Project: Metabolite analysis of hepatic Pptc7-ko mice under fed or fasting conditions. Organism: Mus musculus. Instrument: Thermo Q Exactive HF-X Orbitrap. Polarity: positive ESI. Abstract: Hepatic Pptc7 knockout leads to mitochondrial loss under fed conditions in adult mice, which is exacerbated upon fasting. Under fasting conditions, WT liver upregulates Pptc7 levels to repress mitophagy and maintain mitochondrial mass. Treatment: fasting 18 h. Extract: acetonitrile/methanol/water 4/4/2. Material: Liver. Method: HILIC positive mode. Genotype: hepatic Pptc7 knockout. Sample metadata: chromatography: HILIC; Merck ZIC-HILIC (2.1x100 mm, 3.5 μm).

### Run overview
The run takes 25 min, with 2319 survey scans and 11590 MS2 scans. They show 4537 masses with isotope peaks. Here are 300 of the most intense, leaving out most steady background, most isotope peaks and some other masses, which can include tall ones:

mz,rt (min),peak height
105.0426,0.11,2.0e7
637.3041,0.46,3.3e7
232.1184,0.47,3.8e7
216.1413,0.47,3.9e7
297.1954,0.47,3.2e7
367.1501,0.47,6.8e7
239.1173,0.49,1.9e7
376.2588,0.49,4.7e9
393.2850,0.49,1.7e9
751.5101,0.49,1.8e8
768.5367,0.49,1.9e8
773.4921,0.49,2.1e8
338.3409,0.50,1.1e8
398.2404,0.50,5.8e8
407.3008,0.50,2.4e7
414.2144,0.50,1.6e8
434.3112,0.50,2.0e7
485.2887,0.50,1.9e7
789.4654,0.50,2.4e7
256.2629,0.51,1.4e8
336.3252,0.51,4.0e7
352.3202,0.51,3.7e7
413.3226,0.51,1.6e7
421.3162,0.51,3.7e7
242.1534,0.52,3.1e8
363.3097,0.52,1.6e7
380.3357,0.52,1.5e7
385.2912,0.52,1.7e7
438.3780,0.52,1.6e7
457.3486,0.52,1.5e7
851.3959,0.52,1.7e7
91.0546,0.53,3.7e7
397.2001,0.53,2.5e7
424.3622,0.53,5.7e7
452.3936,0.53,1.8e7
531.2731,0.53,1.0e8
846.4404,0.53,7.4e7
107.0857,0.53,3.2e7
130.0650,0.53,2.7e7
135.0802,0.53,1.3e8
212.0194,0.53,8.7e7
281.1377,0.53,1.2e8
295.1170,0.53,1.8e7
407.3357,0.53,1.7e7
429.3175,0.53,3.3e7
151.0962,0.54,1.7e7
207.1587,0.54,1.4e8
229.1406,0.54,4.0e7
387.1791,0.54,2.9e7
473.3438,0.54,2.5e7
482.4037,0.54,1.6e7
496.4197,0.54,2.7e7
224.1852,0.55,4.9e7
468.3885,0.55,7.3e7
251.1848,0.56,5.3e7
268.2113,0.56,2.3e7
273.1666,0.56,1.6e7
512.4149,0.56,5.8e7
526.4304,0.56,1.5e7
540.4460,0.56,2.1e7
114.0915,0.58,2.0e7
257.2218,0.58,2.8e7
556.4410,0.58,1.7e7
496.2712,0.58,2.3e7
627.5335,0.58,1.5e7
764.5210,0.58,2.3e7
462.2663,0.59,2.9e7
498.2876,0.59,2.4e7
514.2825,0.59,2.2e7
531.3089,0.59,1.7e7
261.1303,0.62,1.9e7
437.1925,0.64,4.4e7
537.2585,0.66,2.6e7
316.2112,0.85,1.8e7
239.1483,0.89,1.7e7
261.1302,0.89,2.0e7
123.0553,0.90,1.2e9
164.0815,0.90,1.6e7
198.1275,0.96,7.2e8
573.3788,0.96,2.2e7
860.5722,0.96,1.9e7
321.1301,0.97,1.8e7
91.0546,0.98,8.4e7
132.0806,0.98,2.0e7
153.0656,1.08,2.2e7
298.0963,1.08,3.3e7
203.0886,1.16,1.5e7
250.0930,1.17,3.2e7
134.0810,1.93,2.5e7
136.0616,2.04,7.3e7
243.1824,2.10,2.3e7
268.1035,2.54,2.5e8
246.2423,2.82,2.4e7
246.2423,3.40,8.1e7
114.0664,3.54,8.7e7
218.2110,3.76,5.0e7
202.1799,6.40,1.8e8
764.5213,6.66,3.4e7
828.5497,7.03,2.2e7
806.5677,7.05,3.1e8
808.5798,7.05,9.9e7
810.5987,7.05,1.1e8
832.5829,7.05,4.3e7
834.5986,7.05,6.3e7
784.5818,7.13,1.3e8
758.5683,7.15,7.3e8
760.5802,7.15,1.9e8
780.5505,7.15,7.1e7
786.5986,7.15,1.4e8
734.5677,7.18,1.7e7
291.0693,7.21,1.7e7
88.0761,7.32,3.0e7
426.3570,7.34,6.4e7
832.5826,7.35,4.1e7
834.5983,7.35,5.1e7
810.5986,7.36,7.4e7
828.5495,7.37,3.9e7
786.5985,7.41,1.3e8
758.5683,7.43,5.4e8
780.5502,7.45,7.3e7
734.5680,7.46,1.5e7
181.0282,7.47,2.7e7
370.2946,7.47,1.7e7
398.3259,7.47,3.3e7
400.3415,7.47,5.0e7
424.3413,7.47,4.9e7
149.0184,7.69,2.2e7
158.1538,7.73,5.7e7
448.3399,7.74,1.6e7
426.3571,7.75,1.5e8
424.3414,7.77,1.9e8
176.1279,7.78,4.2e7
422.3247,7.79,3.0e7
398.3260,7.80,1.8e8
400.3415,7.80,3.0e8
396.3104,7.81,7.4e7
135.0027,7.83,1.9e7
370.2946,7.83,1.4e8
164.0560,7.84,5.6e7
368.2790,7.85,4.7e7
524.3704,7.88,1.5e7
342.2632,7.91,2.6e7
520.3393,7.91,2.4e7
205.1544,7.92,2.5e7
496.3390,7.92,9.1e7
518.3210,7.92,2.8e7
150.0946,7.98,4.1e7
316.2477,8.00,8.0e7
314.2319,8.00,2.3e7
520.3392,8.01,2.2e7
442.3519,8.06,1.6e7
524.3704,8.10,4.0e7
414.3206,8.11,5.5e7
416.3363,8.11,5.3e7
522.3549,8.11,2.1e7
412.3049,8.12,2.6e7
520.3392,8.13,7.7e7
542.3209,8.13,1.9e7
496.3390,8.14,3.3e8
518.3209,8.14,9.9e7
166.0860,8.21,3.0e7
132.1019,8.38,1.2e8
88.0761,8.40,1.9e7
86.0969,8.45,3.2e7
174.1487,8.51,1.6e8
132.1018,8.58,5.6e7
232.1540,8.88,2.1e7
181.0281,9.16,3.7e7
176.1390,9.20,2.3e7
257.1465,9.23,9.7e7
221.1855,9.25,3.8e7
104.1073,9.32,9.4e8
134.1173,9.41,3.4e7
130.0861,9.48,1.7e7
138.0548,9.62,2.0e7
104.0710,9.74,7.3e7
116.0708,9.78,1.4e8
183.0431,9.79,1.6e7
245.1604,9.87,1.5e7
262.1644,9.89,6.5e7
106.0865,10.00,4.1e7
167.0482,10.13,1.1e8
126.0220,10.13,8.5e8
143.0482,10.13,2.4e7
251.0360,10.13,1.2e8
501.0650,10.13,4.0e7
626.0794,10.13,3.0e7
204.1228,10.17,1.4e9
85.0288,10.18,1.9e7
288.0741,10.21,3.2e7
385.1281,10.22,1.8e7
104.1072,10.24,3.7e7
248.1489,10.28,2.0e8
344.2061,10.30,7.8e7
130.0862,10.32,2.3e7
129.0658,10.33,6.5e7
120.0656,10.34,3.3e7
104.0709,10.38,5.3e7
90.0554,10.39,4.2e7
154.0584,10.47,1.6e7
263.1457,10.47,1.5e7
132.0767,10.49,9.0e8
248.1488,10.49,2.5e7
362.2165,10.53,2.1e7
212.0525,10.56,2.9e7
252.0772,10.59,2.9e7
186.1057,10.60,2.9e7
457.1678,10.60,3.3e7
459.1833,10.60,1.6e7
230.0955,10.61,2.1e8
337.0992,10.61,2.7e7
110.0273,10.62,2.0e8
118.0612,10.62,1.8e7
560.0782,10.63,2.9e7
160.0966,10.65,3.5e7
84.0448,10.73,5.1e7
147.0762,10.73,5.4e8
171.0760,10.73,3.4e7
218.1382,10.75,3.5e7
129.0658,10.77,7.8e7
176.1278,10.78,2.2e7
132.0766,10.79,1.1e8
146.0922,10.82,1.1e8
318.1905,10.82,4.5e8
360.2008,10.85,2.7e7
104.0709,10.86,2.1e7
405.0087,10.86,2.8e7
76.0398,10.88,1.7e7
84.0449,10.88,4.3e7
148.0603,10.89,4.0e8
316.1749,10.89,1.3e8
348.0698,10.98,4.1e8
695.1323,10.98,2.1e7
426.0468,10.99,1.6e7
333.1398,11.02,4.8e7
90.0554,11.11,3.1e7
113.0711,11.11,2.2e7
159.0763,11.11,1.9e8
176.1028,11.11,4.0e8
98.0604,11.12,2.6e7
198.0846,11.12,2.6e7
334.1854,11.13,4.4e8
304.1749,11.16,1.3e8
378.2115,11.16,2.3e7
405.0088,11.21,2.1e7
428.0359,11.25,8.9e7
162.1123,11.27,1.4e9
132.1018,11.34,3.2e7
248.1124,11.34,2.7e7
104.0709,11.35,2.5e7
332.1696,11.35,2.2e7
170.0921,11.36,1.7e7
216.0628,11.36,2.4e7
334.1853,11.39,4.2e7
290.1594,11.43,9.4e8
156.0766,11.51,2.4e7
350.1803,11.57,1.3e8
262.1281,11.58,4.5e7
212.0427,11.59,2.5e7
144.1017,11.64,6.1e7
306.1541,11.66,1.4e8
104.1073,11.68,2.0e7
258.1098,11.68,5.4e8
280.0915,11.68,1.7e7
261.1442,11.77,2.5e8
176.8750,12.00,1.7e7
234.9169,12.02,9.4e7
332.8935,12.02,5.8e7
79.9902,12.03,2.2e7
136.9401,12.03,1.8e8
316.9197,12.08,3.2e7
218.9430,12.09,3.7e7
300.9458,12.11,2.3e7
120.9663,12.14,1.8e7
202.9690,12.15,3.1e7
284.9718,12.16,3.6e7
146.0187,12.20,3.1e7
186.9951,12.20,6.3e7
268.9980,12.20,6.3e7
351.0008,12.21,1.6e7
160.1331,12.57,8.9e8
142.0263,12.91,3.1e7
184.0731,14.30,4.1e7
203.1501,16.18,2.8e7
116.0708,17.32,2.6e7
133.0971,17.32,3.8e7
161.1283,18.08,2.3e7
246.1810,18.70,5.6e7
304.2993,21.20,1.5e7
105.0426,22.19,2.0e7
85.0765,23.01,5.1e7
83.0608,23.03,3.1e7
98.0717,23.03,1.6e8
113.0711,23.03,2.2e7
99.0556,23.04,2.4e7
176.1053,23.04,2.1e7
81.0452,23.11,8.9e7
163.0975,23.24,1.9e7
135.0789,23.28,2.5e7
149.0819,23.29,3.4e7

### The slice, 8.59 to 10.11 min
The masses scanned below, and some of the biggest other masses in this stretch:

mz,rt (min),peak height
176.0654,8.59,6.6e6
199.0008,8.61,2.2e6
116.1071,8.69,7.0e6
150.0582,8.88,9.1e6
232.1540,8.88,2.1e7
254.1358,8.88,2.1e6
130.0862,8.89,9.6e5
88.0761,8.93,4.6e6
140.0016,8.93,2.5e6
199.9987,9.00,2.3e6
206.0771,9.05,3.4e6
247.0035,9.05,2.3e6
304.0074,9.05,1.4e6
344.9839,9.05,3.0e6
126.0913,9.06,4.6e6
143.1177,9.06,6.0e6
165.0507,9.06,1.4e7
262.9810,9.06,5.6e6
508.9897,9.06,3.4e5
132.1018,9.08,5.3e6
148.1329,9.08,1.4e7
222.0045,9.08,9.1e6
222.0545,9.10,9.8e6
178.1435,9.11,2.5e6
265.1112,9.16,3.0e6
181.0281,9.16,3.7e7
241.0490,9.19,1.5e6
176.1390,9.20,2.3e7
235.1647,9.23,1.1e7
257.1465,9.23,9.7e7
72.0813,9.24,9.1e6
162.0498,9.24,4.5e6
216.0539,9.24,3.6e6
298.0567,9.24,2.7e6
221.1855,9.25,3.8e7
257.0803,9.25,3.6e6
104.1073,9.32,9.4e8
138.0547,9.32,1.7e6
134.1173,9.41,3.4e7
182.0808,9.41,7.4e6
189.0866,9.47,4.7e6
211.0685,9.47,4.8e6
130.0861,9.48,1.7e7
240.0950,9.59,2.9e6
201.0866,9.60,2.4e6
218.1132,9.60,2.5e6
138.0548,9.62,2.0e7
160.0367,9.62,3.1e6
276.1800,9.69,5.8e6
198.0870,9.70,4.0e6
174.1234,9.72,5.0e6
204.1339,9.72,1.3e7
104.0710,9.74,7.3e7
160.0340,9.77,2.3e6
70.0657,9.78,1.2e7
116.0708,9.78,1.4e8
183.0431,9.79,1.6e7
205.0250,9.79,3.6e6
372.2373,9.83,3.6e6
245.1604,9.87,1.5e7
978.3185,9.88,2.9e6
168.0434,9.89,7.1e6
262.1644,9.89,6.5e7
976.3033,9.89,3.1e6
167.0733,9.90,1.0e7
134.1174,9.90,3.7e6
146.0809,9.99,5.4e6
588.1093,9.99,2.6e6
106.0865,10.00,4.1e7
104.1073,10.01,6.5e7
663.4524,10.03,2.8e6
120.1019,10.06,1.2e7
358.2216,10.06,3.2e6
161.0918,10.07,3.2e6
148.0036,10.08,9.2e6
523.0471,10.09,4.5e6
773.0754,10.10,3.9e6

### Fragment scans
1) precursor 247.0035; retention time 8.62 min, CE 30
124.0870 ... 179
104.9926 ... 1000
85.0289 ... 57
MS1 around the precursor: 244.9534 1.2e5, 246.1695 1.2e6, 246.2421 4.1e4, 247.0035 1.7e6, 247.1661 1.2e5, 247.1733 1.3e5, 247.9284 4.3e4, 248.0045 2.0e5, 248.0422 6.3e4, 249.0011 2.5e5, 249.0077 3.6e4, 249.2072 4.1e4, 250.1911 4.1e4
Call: Low-mass fragments fit 85.0289 C4H5O2+. No formula scored well. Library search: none.

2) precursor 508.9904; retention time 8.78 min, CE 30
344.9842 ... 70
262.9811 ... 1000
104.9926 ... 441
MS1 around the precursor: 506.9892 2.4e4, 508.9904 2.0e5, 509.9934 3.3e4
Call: Likely inorganic or metal-containing ion.

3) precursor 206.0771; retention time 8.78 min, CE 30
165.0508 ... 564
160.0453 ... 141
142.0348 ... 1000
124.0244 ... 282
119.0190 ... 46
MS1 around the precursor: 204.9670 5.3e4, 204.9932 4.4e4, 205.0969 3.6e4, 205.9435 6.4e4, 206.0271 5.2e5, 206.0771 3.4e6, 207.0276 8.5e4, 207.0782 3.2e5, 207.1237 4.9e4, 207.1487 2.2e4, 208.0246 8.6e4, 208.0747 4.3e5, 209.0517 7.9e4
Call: Reads as magnesium adduct ion (MgC8H12N3O2+).

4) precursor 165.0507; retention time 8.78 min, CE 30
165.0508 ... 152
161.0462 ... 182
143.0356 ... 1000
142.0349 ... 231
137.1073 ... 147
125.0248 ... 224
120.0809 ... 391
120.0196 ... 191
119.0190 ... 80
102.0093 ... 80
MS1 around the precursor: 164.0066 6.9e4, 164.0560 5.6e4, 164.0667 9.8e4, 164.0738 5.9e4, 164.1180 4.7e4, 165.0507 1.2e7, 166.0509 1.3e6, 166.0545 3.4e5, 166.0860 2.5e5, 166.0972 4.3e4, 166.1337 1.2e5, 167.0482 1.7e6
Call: No formula scored well. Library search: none.

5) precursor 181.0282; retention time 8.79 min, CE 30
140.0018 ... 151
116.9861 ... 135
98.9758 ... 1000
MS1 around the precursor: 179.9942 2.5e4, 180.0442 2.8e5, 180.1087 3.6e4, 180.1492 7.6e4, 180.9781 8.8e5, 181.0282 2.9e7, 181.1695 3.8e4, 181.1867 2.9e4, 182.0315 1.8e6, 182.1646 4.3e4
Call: Reads as calcium adduct ion (CaC6H9N2O2+).

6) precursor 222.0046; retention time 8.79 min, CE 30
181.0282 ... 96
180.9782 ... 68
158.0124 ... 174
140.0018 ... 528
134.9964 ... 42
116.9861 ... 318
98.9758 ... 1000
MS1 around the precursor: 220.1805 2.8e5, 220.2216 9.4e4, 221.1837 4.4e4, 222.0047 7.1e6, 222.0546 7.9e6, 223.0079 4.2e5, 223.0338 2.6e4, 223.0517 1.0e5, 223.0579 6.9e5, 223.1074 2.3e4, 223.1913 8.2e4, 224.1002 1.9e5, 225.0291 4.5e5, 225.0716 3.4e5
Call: Reads as calcium adduct ion (CaC5H10O7+). The spectrum may be mixed.

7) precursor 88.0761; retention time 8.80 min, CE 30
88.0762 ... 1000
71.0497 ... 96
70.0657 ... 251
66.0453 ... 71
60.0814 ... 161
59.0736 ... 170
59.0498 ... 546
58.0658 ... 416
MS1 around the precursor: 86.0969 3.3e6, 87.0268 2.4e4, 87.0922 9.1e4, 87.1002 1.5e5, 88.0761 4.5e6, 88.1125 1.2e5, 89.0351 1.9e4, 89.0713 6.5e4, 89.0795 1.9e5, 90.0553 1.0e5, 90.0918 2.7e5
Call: C4H10NO+; most likely C4H9NO as [M+H]+. No structure assigned.
Peak assignments:
- 58.0658 C3H8N+ (loss of CH2O)
- 59.0498 C3H7O+ (loss of CH3N)
- 60.0814 C3H10N+ (loss of CO)
- 70.0657 C4H8N+ (loss of H2O)
- 71.0497 C4H7O+ (loss of NH3)
- 88.0762 C4H10NO+ (precursor)
Structure candidates for C4H9NO [M+H]+, most likely first:
- Morpholine, C1COCCN1 (0.25)
- Isobutyramide, CC(C)C(N)=O (0.13)
- 3,3-dimethylaziridin-2-ol, CC1(C)NC1O (0.07)
- 3-aminobut-3-en-2-ol, C=C(N)C(C)O (0.07)
- 2,3,3-trimethyloxaziridine, CN1OC1(C)C (0.05)
- not listed (0.43)

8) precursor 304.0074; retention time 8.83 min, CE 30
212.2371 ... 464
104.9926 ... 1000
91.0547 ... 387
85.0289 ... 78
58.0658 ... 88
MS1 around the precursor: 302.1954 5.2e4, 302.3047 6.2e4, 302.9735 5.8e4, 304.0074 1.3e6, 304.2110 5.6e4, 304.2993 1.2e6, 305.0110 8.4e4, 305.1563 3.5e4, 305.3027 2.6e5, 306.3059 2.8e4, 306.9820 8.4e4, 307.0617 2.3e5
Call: Low-mass fragments fit 91.0547 C7H7+, 85.0289 C4H5O2+. Possible markers: 91.0547 (benzyl or tropylium). No formula scored well. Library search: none.

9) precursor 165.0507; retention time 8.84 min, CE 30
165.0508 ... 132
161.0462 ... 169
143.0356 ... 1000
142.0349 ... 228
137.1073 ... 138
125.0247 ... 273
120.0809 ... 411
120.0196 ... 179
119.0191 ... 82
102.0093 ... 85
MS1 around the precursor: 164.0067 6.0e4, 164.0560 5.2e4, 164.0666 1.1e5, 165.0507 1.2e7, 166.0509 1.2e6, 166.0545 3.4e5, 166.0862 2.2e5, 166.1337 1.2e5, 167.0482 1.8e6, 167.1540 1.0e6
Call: No formula scored well. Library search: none.

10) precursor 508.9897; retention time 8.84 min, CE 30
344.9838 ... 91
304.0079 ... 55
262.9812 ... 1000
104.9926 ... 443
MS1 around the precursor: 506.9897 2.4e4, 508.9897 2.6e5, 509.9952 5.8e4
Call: Likely inorganic or metal-containing ion.

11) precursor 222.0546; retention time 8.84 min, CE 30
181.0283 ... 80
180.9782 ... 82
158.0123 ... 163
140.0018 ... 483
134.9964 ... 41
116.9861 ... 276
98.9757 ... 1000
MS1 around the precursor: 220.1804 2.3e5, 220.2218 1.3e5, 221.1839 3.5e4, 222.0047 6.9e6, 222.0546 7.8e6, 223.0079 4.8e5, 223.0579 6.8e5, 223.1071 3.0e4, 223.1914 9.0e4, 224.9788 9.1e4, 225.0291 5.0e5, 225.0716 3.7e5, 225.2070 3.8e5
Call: Reads as calcium adduct ion (CaC8H12N3O2+).

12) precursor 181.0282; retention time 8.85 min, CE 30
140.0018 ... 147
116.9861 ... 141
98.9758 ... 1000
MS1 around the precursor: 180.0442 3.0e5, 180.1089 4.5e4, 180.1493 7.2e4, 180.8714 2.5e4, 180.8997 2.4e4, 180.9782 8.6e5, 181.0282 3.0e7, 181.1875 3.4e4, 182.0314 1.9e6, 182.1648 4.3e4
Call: Reads as calcium adduct ion (CaC6H9N2O2+).

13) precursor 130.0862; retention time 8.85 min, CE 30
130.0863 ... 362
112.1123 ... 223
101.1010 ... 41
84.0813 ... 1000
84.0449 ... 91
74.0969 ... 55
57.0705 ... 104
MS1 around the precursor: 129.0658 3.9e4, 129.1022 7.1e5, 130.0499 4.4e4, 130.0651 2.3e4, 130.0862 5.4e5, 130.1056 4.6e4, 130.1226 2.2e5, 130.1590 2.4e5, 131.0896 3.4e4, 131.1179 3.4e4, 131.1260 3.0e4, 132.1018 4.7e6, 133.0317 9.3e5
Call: Tentatively cycloleucine, NC1(C(=O)O)CCCC1 (C6H11NO2, [M+H]+). The spectrum may be mixed.
Peak assignments:
- 57.0705 C4H9+ (loss of C2H3NO2)
- 74.0969 C4H12N+ (loss of C2O2)
- 84.0449 C4H6NO+ (loss of C2H6O)
- 84.0813 C5H10N+ (loss of CH2O2)
- 130.0863 C6H12NO2+ (precursor)
Structure candidates for C6H11NO2 [M+H]+, most likely first:
- cycloleucine, NC1(C(=O)O)CCCC1 (0.61)
- Pipecolic acid, O=C(O)C1CCCCN1 (0.05)
- 2-iminohexanoic acid, CCCCC(=N)C(=O)O (0.04)
- 2-imino-3-methylpentanoic acid, CCC(C)C(=N)C(=O)O (0.03)
- not listed (0.27)

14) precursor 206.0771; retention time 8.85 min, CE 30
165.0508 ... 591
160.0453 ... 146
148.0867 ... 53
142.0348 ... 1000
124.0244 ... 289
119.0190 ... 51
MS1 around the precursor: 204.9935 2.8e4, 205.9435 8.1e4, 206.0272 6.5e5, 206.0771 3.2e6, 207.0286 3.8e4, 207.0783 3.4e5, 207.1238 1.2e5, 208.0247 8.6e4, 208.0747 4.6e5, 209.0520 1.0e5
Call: Reads as magnesium adduct ion (MgC8H12N3O2+).

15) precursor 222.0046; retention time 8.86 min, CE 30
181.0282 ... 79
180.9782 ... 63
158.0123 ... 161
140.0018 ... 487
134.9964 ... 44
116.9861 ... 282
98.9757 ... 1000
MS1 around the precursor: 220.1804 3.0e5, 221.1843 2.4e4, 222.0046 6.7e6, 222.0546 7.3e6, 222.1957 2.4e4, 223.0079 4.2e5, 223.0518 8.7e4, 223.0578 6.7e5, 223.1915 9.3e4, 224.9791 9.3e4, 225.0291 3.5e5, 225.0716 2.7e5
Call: Reads as calcium adduct ion (CaC5H10O7+). The spectrum may be mixed.

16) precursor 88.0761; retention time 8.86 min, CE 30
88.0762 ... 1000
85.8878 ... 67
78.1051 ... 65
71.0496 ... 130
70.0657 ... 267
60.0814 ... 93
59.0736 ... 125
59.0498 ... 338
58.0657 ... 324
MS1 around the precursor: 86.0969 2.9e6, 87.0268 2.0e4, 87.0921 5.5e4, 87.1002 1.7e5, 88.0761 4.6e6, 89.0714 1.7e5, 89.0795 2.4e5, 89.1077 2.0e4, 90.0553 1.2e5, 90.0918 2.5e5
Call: C4H10NO+; most likely C4H9NO as [M+H]+. No structure assigned.
Peak assignments:
- 58.0657 C3H8N+ (loss of CH2O)
- 59.0498 C3H7O+ (loss of CH3N)
- 60.0814 C3H10N+ (loss of CO)
- 70.0657 C4H8N+ (loss of H2O)
- 71.0496 C4H7O+ (loss of NH3)
- 88.0762 C4H10NO+ (precursor)
Structure candidates for C4H9NO [M+H]+, most likely first:
- Morpholine, C1COCCN1 (0.25)
- Isobutyramide, CC(C)C(N)=O (0.13)
- 3,3-dimethylaziridin-2-ol, CC1(C)NC1O (0.07)
- 3-aminobut-3-en-2-ol, C=C(N)C(C)O (0.07)
- 2,3,3-trimethyloxaziridine, CN1OC1(C)C (0.05)
- not listed (0.43)

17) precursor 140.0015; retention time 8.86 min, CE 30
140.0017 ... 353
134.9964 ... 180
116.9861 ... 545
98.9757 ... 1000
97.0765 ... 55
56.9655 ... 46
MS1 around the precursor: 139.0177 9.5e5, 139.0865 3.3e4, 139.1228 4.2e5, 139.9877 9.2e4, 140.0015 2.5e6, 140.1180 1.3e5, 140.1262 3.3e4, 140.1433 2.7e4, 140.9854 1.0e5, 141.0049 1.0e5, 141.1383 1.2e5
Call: Likely inorganic or metal-containing ion.

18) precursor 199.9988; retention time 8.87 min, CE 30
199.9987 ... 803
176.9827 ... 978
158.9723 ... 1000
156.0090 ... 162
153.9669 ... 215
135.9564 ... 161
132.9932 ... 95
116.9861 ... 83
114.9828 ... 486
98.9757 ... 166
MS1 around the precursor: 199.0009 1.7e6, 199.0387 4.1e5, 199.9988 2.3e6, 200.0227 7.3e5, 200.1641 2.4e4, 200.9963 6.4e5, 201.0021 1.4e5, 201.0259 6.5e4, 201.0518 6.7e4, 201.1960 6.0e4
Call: Likely inorganic or metal-containing ion.

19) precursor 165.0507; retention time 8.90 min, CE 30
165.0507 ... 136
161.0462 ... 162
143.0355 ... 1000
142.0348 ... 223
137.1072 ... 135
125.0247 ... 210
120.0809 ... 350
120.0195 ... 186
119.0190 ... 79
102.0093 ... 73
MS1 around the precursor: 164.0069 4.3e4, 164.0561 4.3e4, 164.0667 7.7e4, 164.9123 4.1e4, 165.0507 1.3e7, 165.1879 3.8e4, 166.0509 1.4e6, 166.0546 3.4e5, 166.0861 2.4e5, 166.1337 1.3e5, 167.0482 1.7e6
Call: No formula scored well. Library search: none.

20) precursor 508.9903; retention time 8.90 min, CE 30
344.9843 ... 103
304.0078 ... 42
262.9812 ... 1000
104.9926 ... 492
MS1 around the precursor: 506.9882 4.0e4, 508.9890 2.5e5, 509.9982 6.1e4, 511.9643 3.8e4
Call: Likely inorganic or metal-containing ion.

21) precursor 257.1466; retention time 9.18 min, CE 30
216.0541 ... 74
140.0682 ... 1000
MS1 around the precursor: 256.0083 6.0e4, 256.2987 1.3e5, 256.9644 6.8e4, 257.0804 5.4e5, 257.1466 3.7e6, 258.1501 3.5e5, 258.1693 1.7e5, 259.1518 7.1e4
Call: The ion is C10H22N2NaO4+. Class: Carboxylic acids and derivatives.
Peak assignments:
- 140.0682 C5H11NNaO2+

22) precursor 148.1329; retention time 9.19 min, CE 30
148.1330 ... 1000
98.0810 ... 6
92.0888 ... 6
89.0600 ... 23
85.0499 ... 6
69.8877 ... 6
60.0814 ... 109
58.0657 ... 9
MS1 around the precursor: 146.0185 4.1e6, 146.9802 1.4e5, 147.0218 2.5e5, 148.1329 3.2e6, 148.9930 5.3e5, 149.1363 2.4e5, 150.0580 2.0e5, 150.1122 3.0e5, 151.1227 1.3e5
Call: The ion is C7H18NO2+.
Peak assignments:
- 58.0657 C3H8N+ (loss of C4H10O2)
- 60.0814 C3H10N+ (loss of C4H8O2)
- 148.1330 C7H18NO2+ (precursor)
Structure candidates for C7H18NO2 [M]+, most likely first:
- 2-(2-hydroxyethoxy)ethyl-trimethylazanium, C[N+](C)(C)CCOCCO (0.14)
- CC(O)C(O)C[N+](C)(C)C (in silico) (0.08)
- 2,4-dihydroxybutyl(trimethyl)azanium, C[N+](C)(C)CC(O)CCO (0.05)
- not listed (0.73)

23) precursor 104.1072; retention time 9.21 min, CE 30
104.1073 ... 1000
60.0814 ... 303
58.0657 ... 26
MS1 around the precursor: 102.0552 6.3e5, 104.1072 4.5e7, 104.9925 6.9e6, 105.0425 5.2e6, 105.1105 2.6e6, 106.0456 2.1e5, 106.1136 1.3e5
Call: C5H14NO, seen as [M]+; assigned to Choline, C[N+](C)(C)CCO. Class: Organonitrogen compounds.
Peak assignments:
- 58.0657 C3H8N+ dimethyliminium
- 60.0814 C3H10N+ protonated trimethylamine
- 104.1073 C5H14NO+ (precursor)
Structure candidates for C5H14NO [M]+, most likely first:
- Choline, C[N+](C)(C)CCO (0.93)
- not listed (0.07)

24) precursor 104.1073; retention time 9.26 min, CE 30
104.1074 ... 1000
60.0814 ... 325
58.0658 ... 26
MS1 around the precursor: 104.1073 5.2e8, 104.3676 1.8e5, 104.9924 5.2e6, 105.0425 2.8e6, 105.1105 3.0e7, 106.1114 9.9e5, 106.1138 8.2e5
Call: C5H14NO, seen as [M]+; assigned to Choline, C[N+](C)(C)CCO. Class: Organonitrogen compounds.
Peak assignments:
- 58.0658 C3H8N+ dimethyliminium
- 60.0814 C3H10N+ protonated trimethylamine
- 104.1074 C5H14NO+ (precursor)
Structure candidates for C5H14NO [M]+, most likely first:
- Choline, C[N+](C)(C)CCO (0.93)
- not listed (0.07)

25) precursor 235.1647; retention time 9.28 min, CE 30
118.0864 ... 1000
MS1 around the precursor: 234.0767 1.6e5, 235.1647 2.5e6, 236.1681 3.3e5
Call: The ion is C10H23N2O4+. Class: Carboxylic acids and derivatives.
Peak assignments:
- 118.0864 C5H12NO2+

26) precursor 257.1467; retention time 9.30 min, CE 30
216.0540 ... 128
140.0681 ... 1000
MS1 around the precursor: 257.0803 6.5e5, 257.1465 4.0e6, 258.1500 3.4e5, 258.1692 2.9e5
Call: The ion is C10H22N2NaO4+. Class: Carboxylic acids and derivatives.
Peak assignments:
- 140.0681 C5H11NNaO2+

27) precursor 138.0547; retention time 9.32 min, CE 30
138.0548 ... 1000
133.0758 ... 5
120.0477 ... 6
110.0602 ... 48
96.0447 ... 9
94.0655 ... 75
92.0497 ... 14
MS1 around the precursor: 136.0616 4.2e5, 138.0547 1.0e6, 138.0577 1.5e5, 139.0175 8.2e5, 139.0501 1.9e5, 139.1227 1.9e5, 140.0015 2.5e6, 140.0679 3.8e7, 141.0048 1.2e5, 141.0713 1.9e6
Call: The ion is C7H8NO2+. Class: Pyridines and derivatives.
Peak assignments:
- 92.0497 C6H6N+ (loss of CH2O2)
- 94.0655 C6H8N+ (loss of CO2)
- 96.0447 C5H6NO+ (loss of C2H2O)
- 110.0602 C6H8NO+ (loss of CO)
- 138.0548 C7H8NO2+ (precursor)

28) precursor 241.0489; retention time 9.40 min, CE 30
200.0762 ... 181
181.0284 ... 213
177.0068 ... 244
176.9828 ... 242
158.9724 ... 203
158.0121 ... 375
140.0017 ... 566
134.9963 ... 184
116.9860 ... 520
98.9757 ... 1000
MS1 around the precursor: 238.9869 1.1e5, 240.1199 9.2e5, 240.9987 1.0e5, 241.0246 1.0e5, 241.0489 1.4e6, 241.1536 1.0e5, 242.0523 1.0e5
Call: Reads as calcium adduct ion (CaC8H13N2O4+).

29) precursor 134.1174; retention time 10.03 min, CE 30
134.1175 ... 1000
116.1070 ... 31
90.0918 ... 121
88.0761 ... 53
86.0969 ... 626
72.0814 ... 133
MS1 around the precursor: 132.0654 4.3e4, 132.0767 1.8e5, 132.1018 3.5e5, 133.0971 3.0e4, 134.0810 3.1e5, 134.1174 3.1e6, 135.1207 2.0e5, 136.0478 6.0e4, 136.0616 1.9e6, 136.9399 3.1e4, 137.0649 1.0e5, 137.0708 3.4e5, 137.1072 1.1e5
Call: The ion is C6H16NO2+. Class: Organonitrogen compounds.
Peak assignments:
- 72.0814 C4H10N+ (loss of C2H6O2)
- 86.0969 C5H12N+ (loss of CH4O2)
- 88.0761 C4H10NO+ (loss of C2H6O)
- 90.0918 C4H12NO+ (loss of C2H4O)
- 116.1070 C6H14NO+ (loss of H2O)
- 134.1175 C6H16NO2+ (precursor)

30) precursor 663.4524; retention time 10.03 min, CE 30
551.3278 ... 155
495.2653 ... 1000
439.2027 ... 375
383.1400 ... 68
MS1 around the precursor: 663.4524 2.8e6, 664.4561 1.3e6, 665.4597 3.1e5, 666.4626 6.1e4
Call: [M+H]+, C42H63O4P, CC(C)(C)c1cc(C(C)(C)C)ccc1OP(=O)(Oc1ccc(C(C)(C)C)cc1C(C)(C)C)Oc1ccc(C(C)(C)C)cc1C(C)(C)C, Tris(2,4-di-tert-butylphenyl)phosphate [level 2]. (Organic acids and derivatives > Organic phosphoric acids and derivatives).
Peak assignments:
- 383.1400 C22H24O4P+
- 439.2027 C26H32O4P+
- 495.2653 C30H40O4P+
- 551.3278 C34H48O4P+

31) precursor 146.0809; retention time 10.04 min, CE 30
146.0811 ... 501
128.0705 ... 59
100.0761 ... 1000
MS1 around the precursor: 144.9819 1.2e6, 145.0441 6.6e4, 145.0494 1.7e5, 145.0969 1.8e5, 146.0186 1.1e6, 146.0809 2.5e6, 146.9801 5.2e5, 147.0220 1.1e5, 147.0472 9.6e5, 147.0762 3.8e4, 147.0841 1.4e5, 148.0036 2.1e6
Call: C6H12NO3+; most likely C6H11NO3 as [M+H]+. No structure assigned.
Peak assignments:
- 100.0761 C5H10NO+ (loss of CH2O2)
- 128.0705 C6H10NO2+ (loss of H2O)
- 146.0811 C6H12NO3+ (precursor)
Structure candidates for C6H11NO3 [M+H]+, most likely first:
- CN1CC(O)CC1C(=O)O (0.30)
- O=C(O)C1CCC(O)CN1 (0.09)
- not listed (0.61)

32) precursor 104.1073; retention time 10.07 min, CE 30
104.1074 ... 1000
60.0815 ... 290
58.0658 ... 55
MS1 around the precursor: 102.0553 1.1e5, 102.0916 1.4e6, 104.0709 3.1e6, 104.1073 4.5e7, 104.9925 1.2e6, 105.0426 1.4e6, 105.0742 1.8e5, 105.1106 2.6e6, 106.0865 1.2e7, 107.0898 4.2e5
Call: C5H14NO, seen as [M]+; assigned to Choline, C[N+](C)(C)CCO.
Peak assignments:
- 58.0658 C3H8N+ dimethyliminium
- 60.0815 C3H10N+ protonated trimethylamine
- 104.1074 C5H14NO+ (precursor)
Structure candidates for C5H14NO [M]+, most likely first:
- Choline, C[N+](C)(C)CCO (0.93)
- not listed (0.07)

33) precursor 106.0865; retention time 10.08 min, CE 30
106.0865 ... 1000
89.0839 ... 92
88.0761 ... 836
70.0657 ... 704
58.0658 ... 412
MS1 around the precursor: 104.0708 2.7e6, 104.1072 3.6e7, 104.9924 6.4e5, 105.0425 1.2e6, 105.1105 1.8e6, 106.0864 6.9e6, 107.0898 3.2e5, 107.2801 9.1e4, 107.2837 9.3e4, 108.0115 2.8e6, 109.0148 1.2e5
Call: C4H12NO2+; most likely C4H11NO2 as [M+H]+. No structure assigned.
Peak assignments:
- 58.0658 C3H8N+ (loss of CH4O2)
- 70.0657 C4H8N+ (loss of 2 H2O)
- 88.0761 C4H10NO+ (loss of H2O)
- 106.0865 C4H12NO2+ (precursor)
Structure candidates for C4H11NO2 [M+H]+, most likely first:
- Diethanolamine, OCCNCCO (0.39)
- not listed (0.61)

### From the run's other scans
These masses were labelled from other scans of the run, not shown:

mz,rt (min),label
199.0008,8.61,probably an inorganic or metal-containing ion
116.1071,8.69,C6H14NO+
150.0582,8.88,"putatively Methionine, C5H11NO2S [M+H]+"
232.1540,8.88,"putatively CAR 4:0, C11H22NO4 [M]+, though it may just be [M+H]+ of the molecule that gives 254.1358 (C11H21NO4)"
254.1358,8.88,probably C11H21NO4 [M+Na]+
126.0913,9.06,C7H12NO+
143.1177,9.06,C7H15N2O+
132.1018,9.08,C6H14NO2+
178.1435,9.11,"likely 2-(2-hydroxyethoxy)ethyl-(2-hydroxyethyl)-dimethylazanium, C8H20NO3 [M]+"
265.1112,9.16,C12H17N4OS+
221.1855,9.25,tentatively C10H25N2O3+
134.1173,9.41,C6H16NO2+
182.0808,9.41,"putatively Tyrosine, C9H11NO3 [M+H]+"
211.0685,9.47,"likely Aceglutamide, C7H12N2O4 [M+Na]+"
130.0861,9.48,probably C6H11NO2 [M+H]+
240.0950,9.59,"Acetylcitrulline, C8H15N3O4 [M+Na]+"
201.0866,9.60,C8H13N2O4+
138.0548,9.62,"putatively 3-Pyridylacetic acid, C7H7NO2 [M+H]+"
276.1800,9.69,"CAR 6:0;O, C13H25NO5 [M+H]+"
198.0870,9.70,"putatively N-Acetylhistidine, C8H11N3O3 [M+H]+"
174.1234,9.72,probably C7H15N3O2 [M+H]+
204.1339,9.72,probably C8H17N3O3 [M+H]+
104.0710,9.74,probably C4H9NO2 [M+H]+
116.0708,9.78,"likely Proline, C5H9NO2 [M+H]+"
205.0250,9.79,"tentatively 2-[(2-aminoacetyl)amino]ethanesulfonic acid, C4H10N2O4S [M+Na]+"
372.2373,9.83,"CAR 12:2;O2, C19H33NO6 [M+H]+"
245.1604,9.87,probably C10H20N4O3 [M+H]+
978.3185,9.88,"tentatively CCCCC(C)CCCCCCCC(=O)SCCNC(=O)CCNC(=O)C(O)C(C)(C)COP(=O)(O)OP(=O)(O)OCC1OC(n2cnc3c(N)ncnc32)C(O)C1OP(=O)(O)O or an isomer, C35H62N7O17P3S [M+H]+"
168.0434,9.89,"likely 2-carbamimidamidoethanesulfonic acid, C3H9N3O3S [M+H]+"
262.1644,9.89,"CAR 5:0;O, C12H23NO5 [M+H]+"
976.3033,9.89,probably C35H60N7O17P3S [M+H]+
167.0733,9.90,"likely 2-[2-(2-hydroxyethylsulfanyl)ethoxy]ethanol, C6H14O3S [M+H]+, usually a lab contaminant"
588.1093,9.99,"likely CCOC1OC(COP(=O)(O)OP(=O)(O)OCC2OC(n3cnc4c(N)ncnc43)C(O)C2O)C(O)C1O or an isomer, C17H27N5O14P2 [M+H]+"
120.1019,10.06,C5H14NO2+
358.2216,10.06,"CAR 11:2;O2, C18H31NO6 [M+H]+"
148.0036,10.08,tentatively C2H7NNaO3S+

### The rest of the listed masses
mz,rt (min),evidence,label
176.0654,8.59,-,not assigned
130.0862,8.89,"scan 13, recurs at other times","tentatively cycloleucine, C6H11NO2 [M+H]+ (the spectrum may be mixed) (perhaps background, or a peak's tail)"
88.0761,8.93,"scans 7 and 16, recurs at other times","probably C4H9NO [M+H]+ (perhaps background, or a peak's tail)"
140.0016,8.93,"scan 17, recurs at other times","probably an inorganic or metal-containing ion (perhaps background, or a peak's tail)"
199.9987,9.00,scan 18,probably an inorganic or metal-containing ion
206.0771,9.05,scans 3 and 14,probably a magnesium adduct ion
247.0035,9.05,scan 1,not assigned
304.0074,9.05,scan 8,not assigned
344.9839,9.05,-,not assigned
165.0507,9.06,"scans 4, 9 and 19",not assigned
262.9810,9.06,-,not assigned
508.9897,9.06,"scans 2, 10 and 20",probably an inorganic or metal-containing ion
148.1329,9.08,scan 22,C7H18NO2+
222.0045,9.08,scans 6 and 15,probably a calcium adduct ion
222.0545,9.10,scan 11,probably a calcium adduct ion
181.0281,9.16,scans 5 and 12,probably a calcium adduct ion
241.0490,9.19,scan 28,probably a calcium adduct ion
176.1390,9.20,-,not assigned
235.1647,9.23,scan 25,C10H23N2O4+
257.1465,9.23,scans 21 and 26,C10H22N2NaO4+
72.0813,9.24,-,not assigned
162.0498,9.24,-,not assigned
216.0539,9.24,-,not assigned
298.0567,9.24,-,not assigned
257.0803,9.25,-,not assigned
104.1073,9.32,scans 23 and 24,"Choline, C5H14NO [M]+"
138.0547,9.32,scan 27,C7H8NO2+
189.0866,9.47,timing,probably [M+H]+ of the molecule that gives 211.0685 (likely Aceglutamide)
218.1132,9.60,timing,probably [M+H]+ of the molecule that gives 240.0950 (Acetylcitrulline)
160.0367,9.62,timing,probably [M+Na]+ of the molecule that gives 138.0548 (putatively 3-Pyridylacetic acid)
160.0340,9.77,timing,probably [M+2Na-H]+ of the molecule that gives 116.0708 (likely Proline)
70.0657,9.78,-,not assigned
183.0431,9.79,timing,probably [M+H]+ of the molecule that gives 205.0250 (tentatively 2-[(2-aminoacetyl)amino]ethanesulfonic acid)
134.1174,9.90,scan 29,C6H16NO2+
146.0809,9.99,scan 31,probably C6H11NO3 [M+H]+
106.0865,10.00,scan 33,probably C4H11NO2 [M+H]+
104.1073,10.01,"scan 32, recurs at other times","Choline, C5H14NO [M]+ (perhaps background, or a peak's tail)"
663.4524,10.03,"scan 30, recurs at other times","putatively Tris(2,4-di-tert-butylphenyl)phosphate, C42H63O4P [M+H]+, usually a lab contaminant (perhaps background, or a peak's tail)"
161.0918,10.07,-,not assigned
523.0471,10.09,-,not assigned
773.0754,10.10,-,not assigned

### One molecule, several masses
- At 9.47 min, 2 masses probably come from one molecule, likely Aceglutamide (C7H12N2O4): 211.0685 [M+Na]+ and 189.0866 [M+H]+.
- At 9.59 min, 2 masses probably come from one molecule, Acetylcitrulline (C8H15N3O4): 240.0950 [M+Na]+ and 218.1132 [M+H]+.
- At 9.62 min, 2 masses probably come from one molecule, putatively 3-Pyridylacetic acid (C7H7NO2): 138.0548 [M+H]+ and 160.0367 [M+Na]+.
- At 9.78 min, 2 masses probably come from one molecule, likely Proline (C5H9NO2): 116.0708 [M+H]+ and 160.0340 [M+2Na-H]+.
- At 9.79 min, 2 masses probably come from one molecule, tentatively 2-[(2-aminoacetyl)amino]ethanesulfonic acid (C4H10N2O4S): 205.0250 [M+Na]+ and 183.0431 [M+H]+.